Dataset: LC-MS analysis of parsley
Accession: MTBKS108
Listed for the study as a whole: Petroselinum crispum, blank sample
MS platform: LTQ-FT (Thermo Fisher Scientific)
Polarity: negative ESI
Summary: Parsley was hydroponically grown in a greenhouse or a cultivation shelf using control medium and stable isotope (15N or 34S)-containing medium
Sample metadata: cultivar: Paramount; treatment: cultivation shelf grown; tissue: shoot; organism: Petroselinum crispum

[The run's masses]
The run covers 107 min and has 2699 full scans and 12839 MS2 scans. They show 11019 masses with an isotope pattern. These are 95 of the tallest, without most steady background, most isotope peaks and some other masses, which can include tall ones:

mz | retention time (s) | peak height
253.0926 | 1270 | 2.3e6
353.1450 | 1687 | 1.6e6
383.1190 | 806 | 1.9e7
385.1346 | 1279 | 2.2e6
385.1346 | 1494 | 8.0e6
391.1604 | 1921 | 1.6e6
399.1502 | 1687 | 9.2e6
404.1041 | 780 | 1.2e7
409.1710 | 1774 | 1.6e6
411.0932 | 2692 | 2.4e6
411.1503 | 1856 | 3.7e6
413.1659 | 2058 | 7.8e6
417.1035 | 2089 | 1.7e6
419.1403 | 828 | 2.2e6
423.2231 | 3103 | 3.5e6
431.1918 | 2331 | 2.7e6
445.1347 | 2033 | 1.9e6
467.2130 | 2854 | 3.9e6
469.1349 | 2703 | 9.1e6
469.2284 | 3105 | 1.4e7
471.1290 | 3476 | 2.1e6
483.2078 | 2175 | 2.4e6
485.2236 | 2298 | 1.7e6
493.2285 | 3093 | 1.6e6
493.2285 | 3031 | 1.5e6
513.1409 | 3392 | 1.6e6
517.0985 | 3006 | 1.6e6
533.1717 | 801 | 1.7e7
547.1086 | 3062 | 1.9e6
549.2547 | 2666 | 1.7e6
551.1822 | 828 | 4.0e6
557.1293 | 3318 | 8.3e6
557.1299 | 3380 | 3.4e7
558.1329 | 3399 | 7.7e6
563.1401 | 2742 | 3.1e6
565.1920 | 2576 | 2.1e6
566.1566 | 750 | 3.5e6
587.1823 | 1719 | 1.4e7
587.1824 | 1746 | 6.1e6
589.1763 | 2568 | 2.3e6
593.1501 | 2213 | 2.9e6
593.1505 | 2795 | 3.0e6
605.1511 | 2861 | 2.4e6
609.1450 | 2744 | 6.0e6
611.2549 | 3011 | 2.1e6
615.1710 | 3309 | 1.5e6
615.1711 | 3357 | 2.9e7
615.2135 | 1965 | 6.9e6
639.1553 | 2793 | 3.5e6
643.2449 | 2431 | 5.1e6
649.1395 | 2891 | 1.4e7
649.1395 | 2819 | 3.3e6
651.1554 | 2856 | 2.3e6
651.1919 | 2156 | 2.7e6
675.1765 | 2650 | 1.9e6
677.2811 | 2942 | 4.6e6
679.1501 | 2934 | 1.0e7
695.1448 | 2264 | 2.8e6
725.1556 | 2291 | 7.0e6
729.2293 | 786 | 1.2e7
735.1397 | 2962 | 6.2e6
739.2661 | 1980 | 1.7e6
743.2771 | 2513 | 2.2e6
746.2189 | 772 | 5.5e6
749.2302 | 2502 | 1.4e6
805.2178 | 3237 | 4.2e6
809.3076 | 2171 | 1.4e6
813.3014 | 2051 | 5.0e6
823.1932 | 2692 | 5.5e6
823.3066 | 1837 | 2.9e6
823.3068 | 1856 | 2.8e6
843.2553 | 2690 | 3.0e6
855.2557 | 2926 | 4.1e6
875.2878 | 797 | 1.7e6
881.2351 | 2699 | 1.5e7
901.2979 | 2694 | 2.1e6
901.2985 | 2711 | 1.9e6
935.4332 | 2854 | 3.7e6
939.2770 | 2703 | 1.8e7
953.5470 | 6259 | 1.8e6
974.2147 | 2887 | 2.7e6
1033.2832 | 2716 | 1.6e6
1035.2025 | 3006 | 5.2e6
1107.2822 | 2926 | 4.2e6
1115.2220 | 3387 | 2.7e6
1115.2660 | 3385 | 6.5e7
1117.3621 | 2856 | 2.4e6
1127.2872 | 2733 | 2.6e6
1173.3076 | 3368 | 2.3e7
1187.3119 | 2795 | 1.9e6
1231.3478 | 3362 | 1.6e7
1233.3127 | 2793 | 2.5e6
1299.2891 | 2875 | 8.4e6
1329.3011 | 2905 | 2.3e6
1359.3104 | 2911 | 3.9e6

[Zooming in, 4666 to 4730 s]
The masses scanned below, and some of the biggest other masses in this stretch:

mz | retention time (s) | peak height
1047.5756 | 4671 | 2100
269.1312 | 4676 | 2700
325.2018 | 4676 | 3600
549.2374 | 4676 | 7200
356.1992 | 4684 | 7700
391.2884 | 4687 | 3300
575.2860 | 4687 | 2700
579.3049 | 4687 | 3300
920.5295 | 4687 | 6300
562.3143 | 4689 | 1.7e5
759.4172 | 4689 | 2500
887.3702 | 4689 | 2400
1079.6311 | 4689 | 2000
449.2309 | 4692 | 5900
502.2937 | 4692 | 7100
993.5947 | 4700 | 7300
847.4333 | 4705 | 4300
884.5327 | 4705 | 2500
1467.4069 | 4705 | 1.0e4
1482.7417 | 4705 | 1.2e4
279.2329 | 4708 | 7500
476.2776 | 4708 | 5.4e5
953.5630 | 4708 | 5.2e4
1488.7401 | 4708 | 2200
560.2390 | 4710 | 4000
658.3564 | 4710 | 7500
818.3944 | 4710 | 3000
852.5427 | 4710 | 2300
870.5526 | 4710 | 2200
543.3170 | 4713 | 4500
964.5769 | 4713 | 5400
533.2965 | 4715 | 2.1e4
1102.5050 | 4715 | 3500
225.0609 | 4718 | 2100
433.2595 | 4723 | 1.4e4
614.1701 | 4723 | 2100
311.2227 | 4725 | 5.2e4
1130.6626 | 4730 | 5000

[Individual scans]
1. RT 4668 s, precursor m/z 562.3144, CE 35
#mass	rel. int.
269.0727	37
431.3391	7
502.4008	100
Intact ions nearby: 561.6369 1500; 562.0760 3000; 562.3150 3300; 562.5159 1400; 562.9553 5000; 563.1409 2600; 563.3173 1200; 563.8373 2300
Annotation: Ion formula probably C27H49NO9P-. Much of the strong signal is not assigned to this ion. The spectrum may be mixed.

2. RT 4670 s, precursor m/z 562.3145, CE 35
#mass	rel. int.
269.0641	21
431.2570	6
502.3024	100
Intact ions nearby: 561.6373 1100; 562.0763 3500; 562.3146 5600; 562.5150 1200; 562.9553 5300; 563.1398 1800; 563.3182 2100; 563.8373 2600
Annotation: Ion formula probably C27H49NO9P-. The spectrum may be mixed.

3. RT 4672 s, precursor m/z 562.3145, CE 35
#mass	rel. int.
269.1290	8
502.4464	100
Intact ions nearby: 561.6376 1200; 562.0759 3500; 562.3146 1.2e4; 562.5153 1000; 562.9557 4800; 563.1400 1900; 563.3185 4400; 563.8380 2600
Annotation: Ion formula probably C27H49NO9P-. A better scan would help confirm this. Much of the strong signal is not assigned to this ion. The spectrum may be mixed.

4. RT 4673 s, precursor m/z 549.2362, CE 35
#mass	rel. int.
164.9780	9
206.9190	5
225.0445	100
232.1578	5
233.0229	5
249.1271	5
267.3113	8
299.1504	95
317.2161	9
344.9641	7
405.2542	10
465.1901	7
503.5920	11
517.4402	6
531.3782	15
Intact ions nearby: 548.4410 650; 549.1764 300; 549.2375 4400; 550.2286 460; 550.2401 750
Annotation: No annotation.

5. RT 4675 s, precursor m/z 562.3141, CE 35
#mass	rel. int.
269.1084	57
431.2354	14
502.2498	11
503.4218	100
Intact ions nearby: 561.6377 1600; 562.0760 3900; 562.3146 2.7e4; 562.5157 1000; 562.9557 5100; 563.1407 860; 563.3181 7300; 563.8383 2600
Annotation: Ion formula probably C27H49NO9P-. A better scan would help confirm this. Much of the strong signal is not assigned to this ion.

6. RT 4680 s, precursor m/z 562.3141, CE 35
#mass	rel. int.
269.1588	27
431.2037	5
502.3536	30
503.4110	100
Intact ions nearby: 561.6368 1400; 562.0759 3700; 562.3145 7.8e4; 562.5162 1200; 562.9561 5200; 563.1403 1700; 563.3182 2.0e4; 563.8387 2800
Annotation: Ion formula probably C27H49NO9P-. A better scan would help confirm this. Much of the strong signal is not assigned to this ion.

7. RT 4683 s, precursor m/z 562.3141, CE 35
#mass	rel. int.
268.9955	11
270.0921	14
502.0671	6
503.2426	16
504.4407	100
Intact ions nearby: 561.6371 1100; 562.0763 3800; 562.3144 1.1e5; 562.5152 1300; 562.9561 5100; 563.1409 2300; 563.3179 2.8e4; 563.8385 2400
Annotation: Ion formula probably C27H49NO9P-. A better scan would help confirm this. Much of the strong signal is not assigned to this ion.

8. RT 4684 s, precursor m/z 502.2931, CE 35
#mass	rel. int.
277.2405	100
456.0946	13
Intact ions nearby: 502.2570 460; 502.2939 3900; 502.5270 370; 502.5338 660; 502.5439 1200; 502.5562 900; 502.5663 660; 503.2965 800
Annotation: Ion formula probably C25H45NO7P-. Another ion of the same compound would help confirm this. Estimated probability 0.62. The spectrum may be mixed.
Fragment ions: m/z 277.2405 C18H31NO-•

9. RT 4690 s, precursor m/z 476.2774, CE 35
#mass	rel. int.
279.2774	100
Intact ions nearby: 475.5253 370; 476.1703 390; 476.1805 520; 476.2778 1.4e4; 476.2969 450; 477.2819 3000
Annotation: Ion formula C23H43NO7P-; adduct and structure open. A better scan would help confirm this.

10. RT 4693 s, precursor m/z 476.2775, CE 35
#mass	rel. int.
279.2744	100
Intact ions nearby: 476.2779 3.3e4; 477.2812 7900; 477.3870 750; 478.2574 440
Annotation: Ion formula C23H43NO7P-; adduct and structure open. A better scan would help confirm this.

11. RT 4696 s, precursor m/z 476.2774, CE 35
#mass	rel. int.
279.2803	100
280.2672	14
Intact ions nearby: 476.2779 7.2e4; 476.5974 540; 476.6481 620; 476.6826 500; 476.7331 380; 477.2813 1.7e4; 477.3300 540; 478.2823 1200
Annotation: Ion formula C23H43NO7P-; adduct and structure open. A better scan would help confirm this.

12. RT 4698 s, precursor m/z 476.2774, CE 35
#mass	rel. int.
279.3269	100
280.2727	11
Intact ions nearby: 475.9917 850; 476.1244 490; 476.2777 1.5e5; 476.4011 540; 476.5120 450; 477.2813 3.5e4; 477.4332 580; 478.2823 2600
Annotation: Ion formula C23H43NO7P-; adduct and structure open. A better scan would help confirm this.

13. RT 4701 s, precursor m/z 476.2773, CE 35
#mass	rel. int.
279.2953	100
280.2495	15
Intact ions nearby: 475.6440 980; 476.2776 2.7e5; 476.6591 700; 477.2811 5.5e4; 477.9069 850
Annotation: Ion formula C23H43NO7P-; adduct and structure open. A better scan would help confirm this.

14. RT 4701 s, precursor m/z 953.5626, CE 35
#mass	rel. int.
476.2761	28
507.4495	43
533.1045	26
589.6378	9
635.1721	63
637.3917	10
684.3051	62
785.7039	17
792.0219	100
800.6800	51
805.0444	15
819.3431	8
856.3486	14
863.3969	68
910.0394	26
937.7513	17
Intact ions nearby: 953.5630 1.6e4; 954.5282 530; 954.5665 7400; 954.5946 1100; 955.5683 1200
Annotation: Ion formula probably C46H87N2O14P2-. Another ion of the same compound would help confirm this. Much of the strong signal is not assigned to this ion.

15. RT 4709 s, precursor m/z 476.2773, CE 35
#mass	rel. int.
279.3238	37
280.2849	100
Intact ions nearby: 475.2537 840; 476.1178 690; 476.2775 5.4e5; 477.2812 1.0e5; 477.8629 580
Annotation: Ion formula C23H43NO7P-; adduct and structure open. A better scan would help confirm this.

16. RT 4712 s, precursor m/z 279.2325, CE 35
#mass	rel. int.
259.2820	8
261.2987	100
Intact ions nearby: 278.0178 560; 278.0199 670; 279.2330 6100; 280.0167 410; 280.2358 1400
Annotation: Ion formula probably C18H31O2-. A better scan would help confirm this. Much of the strong signal is not assigned to this ion.

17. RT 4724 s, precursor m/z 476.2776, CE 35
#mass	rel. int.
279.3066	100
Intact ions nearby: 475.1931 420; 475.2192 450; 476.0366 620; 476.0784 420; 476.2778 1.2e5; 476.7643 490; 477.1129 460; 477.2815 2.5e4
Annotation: A weak lead: LPE 18:2, C23H44NO7P, [M-H]-. A better scan would help confirm this. Estimated probability 0.69.
Fragment ions: m/z 279.3066 C20H39-

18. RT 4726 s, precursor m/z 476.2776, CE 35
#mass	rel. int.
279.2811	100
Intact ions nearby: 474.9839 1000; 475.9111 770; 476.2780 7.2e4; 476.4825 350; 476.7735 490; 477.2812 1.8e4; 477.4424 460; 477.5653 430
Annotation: Ion formula C23H43NO7P-; adduct and structure open. A better scan would help confirm this.

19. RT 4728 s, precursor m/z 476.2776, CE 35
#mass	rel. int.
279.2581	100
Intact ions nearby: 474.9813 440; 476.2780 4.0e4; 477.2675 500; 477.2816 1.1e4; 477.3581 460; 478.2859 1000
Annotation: Ion formula C23H43NO7P-; adduct and structure open. A better scan would help confirm this.

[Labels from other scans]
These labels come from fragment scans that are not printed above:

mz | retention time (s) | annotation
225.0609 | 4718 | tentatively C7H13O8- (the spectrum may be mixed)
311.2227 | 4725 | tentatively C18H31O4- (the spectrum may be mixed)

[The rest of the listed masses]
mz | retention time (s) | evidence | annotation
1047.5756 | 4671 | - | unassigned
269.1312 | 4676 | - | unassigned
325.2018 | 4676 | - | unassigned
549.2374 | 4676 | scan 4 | unassigned
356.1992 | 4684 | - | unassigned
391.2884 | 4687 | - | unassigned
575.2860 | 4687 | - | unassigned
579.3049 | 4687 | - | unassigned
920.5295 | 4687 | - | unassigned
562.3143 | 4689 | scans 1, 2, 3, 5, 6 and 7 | tentatively C27H49NO9P- (the spectrum may be mixed)
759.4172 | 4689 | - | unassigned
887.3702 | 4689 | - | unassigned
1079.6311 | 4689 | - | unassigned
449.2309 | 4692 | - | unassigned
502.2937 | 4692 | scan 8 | tentatively C25H45NO7P- (the spectrum may be mixed)
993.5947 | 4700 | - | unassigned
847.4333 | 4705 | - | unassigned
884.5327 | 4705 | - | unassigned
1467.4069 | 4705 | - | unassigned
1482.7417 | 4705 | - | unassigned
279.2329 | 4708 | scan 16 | tentatively C18H31O2- (the spectrum may be mixed)
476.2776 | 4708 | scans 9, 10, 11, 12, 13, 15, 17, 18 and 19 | tentatively LPE 18:2, C23H44NO7P [M-H]-
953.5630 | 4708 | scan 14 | tentatively C46H87N2O14P2- (the spectrum may be mixed)
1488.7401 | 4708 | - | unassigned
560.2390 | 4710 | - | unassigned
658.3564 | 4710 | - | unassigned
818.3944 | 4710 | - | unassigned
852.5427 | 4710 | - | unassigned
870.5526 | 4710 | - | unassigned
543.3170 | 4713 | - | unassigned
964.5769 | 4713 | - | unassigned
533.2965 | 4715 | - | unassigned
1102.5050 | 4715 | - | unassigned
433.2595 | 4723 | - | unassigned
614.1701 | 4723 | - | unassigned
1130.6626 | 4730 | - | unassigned